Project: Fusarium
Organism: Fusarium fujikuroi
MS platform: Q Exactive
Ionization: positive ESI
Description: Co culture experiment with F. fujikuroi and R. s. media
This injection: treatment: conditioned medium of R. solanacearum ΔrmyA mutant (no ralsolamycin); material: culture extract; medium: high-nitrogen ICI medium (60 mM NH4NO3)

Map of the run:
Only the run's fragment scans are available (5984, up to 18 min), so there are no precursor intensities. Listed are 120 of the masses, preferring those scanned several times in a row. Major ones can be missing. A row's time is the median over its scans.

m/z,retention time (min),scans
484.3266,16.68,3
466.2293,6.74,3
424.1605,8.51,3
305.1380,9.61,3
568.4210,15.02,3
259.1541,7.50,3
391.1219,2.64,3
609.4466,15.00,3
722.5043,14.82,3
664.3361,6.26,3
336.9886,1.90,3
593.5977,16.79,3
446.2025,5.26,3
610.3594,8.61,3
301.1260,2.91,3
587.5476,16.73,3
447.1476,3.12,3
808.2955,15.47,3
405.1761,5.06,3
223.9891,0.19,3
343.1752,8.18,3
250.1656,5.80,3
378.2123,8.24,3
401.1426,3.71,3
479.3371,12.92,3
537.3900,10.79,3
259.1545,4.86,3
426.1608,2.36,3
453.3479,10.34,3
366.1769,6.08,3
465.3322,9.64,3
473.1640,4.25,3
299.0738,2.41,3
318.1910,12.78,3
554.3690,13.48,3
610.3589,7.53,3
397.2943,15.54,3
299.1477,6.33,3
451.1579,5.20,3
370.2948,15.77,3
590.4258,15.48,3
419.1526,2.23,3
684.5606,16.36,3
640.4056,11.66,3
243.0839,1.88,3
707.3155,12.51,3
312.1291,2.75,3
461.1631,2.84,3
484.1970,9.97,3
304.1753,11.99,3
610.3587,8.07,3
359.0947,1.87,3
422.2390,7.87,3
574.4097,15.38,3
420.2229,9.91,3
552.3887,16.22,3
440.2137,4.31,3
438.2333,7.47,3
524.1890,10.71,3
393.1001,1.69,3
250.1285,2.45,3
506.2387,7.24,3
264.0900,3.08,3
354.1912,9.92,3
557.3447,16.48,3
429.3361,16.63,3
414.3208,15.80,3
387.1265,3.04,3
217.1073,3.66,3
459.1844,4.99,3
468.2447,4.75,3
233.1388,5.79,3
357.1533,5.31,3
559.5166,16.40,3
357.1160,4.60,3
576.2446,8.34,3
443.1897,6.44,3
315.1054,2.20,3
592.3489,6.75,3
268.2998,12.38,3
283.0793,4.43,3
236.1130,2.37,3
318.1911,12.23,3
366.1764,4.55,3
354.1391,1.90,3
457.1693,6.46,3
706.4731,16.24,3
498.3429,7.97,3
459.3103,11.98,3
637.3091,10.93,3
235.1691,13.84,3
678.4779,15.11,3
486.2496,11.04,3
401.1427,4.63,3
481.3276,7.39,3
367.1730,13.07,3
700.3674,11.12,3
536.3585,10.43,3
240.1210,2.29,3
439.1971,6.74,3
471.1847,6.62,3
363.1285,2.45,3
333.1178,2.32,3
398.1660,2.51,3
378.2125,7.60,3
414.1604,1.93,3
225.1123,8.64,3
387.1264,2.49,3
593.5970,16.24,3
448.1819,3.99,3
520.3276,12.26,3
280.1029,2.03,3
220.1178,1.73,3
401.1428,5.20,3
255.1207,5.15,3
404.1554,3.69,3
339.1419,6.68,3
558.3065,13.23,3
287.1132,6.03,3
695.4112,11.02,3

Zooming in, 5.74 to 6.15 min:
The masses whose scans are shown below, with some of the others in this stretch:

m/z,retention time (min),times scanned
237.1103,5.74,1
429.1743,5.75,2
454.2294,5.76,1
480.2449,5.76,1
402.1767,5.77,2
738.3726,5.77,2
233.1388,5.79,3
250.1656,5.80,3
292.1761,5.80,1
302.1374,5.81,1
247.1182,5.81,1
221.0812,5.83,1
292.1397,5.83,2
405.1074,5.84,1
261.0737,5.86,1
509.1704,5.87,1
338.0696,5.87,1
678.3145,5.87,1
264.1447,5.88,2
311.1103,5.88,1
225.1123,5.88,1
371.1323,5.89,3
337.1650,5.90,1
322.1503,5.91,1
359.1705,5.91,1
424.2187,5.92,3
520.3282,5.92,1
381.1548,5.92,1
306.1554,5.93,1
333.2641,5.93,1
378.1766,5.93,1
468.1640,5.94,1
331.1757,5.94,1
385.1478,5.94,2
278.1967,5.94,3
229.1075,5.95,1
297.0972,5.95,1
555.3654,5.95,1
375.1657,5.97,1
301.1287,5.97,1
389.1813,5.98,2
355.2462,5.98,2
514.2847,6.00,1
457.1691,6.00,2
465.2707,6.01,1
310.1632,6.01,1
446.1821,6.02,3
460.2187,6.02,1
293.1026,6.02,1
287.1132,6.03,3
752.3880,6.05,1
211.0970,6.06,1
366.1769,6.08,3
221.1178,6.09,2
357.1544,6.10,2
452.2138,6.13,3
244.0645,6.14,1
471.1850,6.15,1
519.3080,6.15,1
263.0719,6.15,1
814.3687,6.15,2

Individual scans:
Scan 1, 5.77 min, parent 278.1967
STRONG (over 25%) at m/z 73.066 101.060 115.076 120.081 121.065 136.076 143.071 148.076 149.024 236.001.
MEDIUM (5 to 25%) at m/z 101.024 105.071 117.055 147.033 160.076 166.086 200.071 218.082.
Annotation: Ion formula probably C13H28NO5+. This spectrum alone may not be enough to confirm it.
Peak assignments:
- 121.065 = C8H9O+
- 117.055 = C5H9O3+
- 115.076 = C6H11O2+
- 105.071 = C8H9+
- 101.060 = C5H9O2+
- 101.024 = C4H5O3+
- 73.066 = C4H9O+

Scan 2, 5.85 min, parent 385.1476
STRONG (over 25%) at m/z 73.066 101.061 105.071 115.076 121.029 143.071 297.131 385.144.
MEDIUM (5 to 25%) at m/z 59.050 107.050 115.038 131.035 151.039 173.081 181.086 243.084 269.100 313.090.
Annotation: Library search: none. Formula candidates: C22H25O4S+ 0.10. Low-mass fragments fit 107.050 C7H7O+, 105.071 C8H9+, 101.061 C5H9O2+, 73.066 C4H9O+, 59.050 C3H7O+.

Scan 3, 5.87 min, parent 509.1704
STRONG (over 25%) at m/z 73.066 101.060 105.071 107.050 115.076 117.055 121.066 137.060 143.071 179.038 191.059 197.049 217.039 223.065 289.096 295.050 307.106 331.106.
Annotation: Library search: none. No confident formula. Low-mass fragments fit 121.066 C8H9O+, 117.055 C5H9O3+, 107.050 C7H7O+, 105.071 C8H9+, 101.060 C5H9O2+, 73.066 C4H9O+.

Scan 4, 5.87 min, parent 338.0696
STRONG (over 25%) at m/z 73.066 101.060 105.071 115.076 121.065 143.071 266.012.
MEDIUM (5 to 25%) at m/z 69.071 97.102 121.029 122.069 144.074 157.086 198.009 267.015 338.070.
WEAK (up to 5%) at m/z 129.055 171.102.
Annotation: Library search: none. Formula candidates: C15H16NO6S+ 0.36. Low-mass fragments fit 105.071 C8H9+, 101.060 C5H9O2+, 97.102 C7H13+, 73.066 C4H9O+, 69.071 C5H9+.

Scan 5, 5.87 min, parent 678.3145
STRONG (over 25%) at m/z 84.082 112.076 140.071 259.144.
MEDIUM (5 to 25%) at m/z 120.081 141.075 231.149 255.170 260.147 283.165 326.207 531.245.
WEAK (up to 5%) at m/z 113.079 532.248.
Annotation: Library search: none. No confident formula. Low-mass fragments fit 120.081 C8H10N+, 84.082 C5H10N+. Possible markers: 84.082 (lysine or pipecolate immonium).

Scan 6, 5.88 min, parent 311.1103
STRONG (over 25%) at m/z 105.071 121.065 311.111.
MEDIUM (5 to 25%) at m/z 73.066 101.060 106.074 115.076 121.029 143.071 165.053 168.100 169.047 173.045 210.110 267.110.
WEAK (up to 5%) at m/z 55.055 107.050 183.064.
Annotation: Ion formula probably C13H20NaO7+. This spectrum alone may not be enough to confirm it.
Peak assignments:
- 311.111 = C13H20NaO7+ (precursor)
- 183.064 = C7H12NaO4+
- 173.045 = C7H9O5+
- 169.047 = C6H10NaO4+
- 165.053 = C7H10NaO3+
- 121.065 = C8H9O+
- 121.029 = C7H5O2+
- 115.076 = C6H11O2+
- 107.050 = C7H7O+
- 105.071 = C8H9+
- 101.060 = C5H9O2+
- 73.066 = C4H9O+
- 55.055 = C4H7+

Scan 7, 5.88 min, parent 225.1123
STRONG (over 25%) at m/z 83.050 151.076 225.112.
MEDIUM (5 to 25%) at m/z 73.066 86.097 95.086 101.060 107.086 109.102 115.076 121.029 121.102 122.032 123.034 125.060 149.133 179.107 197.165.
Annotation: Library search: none. No confident formula. Precursor loses CH2O2 to 179.107. Low-mass fragments fit 149.133 C11H17+, 121.102 C9H13+, 109.102 C8H13+, 107.086 C8H11+, 101.060 C5H9O2+, 95.086 C7H11+, 86.097 C5H12N+, 83.050 C5H7O+, 73.066 C4H9O+.

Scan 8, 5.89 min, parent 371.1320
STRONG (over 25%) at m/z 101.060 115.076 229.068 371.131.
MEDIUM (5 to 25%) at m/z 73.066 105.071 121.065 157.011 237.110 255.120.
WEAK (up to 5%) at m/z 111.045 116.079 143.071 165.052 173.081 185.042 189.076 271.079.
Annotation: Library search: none. Formula candidates: C15H24NaO9+ 0.18. Low-mass fragments fit 111.045 C6H7O2+, 105.071 C8H9+, 101.060 C5H9O2+, 73.066 C4H9O+.

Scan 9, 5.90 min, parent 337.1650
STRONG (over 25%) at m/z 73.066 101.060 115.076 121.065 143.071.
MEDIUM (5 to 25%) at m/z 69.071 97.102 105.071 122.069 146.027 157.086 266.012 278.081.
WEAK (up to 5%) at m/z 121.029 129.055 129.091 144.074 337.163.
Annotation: Likely formula C18H24O6 ([M+H]+, ion C18H25O6+). This scan alone may not settle the call.
Peak assignments:
- 337.163 = C18H25O6+ (precursor)
- 157.086 = C8H13O3+
- 129.091 = C7H13O2+
- 121.065 = C8H9O+
- 115.076 = C6H11O2+
- 105.071 = C8H9+
- 101.060 = C5H9O2+
- 97.102 = C7H13+
- 73.066 = C4H9O+
- 69.071 = C5H9+

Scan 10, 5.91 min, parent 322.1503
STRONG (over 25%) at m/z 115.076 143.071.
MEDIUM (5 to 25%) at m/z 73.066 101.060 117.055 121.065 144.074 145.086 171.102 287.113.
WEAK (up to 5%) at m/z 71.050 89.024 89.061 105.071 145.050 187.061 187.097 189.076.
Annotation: Ion formula probably C13H24NO8+.
Peak assignments:
- 287.113 = C13H19O7+ (H2O + NH3 lost)
- 187.061 = C8H11O5+
- 171.102 = C9H15O3+
- 145.086 = C7H13O3+
- 145.050 = C6H9O4+
- 121.065 = C8H9O+
- 117.055 = C5H9O3+
- 115.076 = C6H11O2+
- 101.060 = C5H9O2+
- 89.061 = C4H9O2+
- 89.024 = C3H5O3+
- 73.066 = C4H9O+

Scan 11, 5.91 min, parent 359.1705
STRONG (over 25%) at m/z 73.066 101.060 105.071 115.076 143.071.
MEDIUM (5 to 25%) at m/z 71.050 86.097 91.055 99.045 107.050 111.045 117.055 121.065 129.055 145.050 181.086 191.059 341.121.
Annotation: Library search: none. Formula candidates: C18H23N4O4+ 0.18. Low-mass fragments fit 117.055 C5H9O3+, 105.071 C8H9+, 101.060 C5H9O2+, 99.045 C5H7O2+, 91.055 C7H7+, 86.097 C5H12N+, 73.066 C4H9O+, 71.050 C4H7O+.

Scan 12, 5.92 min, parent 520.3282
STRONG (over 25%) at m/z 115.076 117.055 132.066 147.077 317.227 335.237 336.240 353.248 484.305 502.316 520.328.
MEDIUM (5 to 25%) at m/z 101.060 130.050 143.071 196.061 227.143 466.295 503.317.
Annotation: Ion formula probably C29H46NO7+. Another ion of the same compound would help confirm this.
Peak assignments:
- 520.328 = C29H46NO7+ (precursor)
- 502.316 = C29H44NO6+ (H2O lost)
- 484.305 = C29H42NO5+ (2 H2O lost)
- 353.248 = C24H33O2+
- 227.143 = C16H19O+
- 196.061 = C9H10NO4+
- 132.066 = C5H10NO3+
- 130.050 = C5H8NO3+
- 117.055 = C5H9O3+
- 115.076 = C6H11O2+
- 101.060 = C5H9O2+

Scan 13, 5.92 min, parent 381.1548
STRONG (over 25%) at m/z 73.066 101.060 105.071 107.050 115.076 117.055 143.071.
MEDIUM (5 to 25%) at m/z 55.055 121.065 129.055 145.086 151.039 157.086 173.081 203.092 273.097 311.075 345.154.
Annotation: Formula only (level 4): C19H24O8, [M+H]+.
Peak assignments:
- 273.097 = C12H17O7+
- 203.092 = C9H15O5+
- 173.081 = C8H13O4+
- 157.086 = C8H13O3+
- 151.039 = C8H7O3+
- 145.086 = C7H13O3+
- 129.055 = C6H9O3+
- 121.065 = C8H9O+
- 117.055 = C5H9O3+
- 115.076 = C6H11O2+
- 107.050 = C7H7O+
- 105.071 = C8H9+
- 101.060 = C5H9O2+
- 73.066 = C4H9O+
- 55.055 = C4H7+

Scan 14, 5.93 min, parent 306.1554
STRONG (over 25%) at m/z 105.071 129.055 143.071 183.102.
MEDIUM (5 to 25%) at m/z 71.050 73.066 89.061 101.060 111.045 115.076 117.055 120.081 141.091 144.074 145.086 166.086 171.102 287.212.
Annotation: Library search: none. Formula candidates: C13H24NO7+ 0.71. Assuming C13H24NO7+: fragments: 183.102 C10H15O3+, 171.102 C9H15O3+, 166.086 C9H12NO2+, 145.086 C7H13O3+, 141.091 C8H13O2+, 129.055 C6H9O3+, 117.055 C5H9O3+, 115.076 C6H11O2+, 111.045 C6H7O2+, 105.071 C8H9+, 101.060 C5H9O2+, 89.061 C4H9O2+, 73.066 C4H9O+, 71.050 C4H7O+.

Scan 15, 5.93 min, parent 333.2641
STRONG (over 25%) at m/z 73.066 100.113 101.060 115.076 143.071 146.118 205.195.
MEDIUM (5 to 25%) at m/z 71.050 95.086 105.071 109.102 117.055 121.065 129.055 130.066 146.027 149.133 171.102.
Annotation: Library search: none. No confident formula. Low-mass fragments fit 130.066 C9H8N+, 117.055 C5H9O3+, 109.102 C8H13+, 105.071 C8H9+, 101.060 C5H9O2+, 100.113 C6H14N+, 95.086 C7H11+, 73.066 C4H9O+, 71.050 C4H7O+. Possible markers: 130.066 (indole methylene).

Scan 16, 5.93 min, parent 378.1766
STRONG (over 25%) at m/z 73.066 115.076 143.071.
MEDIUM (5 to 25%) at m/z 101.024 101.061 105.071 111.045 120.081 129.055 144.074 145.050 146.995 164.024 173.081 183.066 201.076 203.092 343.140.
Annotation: Ion formula probably C16H28NO9+.
Peak assignments:
- 343.140 = C16H23O8+ (H2O + NH3 lost)
- 203.092 = C9H15O5+
- 201.076 = C9H13O5+
- 183.066 = C9H11O4+
- 173.081 = C8H13O4+
- 145.050 = C6H9O4+
- 129.055 = C6H9O3+
- 115.076 = C6H11O2+
- 111.045 = C6H7O2+
- 105.071 = C8H9+
- 101.061 = C5H9O2+
- 101.024 = C4H5O3+
- 73.066 = C4H9O+

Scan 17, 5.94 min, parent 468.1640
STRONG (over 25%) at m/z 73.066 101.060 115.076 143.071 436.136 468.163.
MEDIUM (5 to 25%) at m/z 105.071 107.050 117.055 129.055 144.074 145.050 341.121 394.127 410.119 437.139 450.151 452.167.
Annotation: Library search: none. Formula candidates: C20H26N3O10+ 0.13. Low-mass fragments fit 117.055 C5H9O3+, 105.071 C8H9+, 101.060 C5H9O2+, 73.066 C4H9O+.

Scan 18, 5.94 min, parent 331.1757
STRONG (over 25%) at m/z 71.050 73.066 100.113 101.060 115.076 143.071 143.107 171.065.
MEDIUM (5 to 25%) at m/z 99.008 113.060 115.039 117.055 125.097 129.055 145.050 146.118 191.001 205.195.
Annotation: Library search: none. Formula candidates: C17H23N4O3+ 0.08. Low-mass fragments fit 117.055 C5H9O3+, 115.039 C5H7O3+, 101.060 C5H9O2+, 100.113 C6H14N+, 99.008 C4H3O3+, 73.066 C4H9O+, 71.050 C4H7O+.

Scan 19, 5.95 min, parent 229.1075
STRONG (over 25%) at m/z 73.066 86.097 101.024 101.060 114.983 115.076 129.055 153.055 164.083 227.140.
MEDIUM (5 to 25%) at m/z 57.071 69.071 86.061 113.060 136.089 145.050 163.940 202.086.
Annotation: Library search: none. No confident formula. Low-mass fragments fit 101.060 C5H9O2+, 101.024 C4H5O3+, 86.097 C5H12N+, 86.061 C4H8NO+, 73.066 C4H9O+, 69.071 C5H9+, 57.071 C4H9+. Possible markers: 86.097 (leucine or isoleucine immonium).

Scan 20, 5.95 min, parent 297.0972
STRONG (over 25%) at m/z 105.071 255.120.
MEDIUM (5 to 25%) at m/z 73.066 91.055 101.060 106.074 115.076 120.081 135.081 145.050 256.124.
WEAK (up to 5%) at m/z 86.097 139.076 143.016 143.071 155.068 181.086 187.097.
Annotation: Ion formula probably C14H17O7+. Some main peaks are unassigned, so the spectrum may be mixed.

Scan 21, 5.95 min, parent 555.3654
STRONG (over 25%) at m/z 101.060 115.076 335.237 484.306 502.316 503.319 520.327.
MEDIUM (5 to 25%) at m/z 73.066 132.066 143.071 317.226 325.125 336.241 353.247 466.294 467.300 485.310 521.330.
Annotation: Likely formula C29H47NO8 ([M+NH4]+, ion C29H51N2O8+). Class: Steroids and steroid derivatives.
Peak assignments:
- 520.327 = C29H46NO7+ (H2O + NH3 lost)
- 502.316 = C29H44NO6+ (2 H2O + NH3 lost)
- 484.306 = C29H42NO5+
- 132.066 = C5H10NO3+
- 115.076 = C6H11O2+
- 101.060 = C5H9O2+
- 73.066 = C4H9O+
Chance of each structure for C29H47NO8 [M+NH4]+:
- CC(CCC(=O)NCC(=O)OCC(O)CO)C1CCC2C3C(=O)CC4CC(O)CCC4(C)C3CC(O)C12C (in silico): 0.16
- not listed: 0.84

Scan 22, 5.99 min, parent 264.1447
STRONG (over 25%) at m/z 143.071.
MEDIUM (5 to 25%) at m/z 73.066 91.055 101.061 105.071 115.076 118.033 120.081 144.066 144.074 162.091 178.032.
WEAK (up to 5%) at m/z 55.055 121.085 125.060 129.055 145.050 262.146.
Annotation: Ion formula probably C11H22NO6+.
Peak assignments:
- 162.091 = C10H12NO+
- 145.050 = C6H9O4+
- 115.076 = C6H11O2+
- 105.071 = C8H9+
- 101.061 = C5H9O2+
- 91.055 = C7H7+
- 73.066 = C4H9O+

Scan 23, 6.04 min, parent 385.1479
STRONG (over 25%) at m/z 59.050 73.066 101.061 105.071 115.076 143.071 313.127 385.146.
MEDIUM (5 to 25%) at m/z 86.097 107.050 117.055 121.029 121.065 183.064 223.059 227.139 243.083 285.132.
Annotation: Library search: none. No confident formula. Low-mass fragments fit 117.055 C5H9O3+, 105.071 C8H9+, 101.061 C5H9O2+, 86.097 C5H12N+, 73.066 C4H9O+, 59.050 C3H7O+. Possible markers: 86.097 (leucine or isoleucine immonium).

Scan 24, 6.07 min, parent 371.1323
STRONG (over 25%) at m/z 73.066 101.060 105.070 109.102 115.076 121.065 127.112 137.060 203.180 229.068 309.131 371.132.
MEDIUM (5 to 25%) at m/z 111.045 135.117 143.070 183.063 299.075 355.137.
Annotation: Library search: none. No confident formula. Low-mass fragments fit 135.117 C10H15+, 109.102 C8H13+, 105.070 C8H9+, 101.060 C5H9O2+, 73.066 C4H9O+.

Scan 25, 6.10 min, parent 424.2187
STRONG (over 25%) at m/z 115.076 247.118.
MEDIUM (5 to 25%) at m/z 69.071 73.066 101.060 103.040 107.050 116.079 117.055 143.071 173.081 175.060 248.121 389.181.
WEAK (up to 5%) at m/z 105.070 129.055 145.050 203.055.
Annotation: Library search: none. Formula candidates: C18H34NO10+ 0.35. Low-mass fragments fit 117.055 C5H9O3+, 103.040 C4H7O3+, 101.060 C5H9O2+, 73.066 C4H9O+, 69.071 C5H9+.

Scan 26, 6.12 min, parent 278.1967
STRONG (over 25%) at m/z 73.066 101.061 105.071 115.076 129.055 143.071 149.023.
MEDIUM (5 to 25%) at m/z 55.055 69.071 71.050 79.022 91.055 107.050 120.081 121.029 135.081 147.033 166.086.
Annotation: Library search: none. Formula candidates: C13H28NO5+ 0.56. Assuming C13H28NO5+: fragments: 135.081 C9H11O+, 129.055 C6H9O3+, 121.029 C7H5O2+, 115.076 C6H11O2+, 107.050 C7H7O+, 105.071 C8H9+, 101.061 C5H9O2+, 91.055 C7H7+, 73.066 C4H9O+, 71.050 C4H7O+, 69.071 C5H9+, 55.055 C4H7+.

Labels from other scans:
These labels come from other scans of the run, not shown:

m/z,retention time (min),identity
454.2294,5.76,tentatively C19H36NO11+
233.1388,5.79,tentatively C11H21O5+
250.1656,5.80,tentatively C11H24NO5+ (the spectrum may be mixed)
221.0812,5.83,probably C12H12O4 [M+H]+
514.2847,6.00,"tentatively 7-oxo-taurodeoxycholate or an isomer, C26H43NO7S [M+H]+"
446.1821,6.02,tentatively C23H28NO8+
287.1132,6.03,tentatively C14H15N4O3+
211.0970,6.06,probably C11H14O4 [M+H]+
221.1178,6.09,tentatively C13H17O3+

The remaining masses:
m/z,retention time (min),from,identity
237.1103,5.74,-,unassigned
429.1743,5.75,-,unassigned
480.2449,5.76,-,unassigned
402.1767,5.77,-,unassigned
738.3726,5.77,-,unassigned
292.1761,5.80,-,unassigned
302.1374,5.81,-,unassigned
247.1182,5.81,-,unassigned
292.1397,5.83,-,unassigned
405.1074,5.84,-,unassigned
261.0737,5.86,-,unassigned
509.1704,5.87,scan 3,unassigned
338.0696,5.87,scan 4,unassigned
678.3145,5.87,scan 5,unassigned
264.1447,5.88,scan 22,tentatively C11H22NO6+
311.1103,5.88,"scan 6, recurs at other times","tentatively C13H20NaO7+ (perhaps background, or a peak's tail)"
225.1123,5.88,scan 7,unassigned
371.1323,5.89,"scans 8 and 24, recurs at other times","unassigned (perhaps background, or a peak's tail)"
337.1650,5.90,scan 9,probably C18H24O6 [M+H]+
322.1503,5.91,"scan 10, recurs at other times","tentatively C13H24NO8+ (perhaps background, or a peak's tail)"
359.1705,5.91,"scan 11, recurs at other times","unassigned (perhaps background, or a peak's tail)"
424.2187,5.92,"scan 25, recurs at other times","unassigned (perhaps background, or a peak's tail)"
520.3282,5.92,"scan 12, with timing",probably [M+H-H2O]+ of the molecule that gives 555.3654 (C29H47NO8)
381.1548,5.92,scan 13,probably C19H24O8 [M+H]+
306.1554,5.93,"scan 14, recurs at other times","unassigned (perhaps background, or a peak's tail)"
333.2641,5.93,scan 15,unassigned
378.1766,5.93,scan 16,tentatively C16H28NO9+
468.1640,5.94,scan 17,unassigned
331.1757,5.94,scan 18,unassigned
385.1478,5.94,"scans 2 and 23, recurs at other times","unassigned (perhaps background, or a peak's tail)"
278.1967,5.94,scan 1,tentatively C13H28NO5+
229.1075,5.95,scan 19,unassigned
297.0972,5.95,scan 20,tentatively C14H17O7+ (the spectrum may be mixed)
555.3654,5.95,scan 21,probably C29H47NO8 [M+NH4]+
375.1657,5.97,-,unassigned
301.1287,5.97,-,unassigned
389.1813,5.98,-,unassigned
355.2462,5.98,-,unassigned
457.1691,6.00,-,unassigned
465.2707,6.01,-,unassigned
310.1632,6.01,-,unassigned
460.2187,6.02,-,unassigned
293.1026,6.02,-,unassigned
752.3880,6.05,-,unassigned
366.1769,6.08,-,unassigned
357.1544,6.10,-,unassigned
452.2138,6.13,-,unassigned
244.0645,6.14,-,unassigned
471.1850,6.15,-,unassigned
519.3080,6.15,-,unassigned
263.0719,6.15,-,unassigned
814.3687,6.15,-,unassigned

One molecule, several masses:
- At 5.95 min, 2 masses probably come from one molecule, C29H47NO8: 555.3654 [M+NH4]+ and 520.3282 [M+H-H2O]+.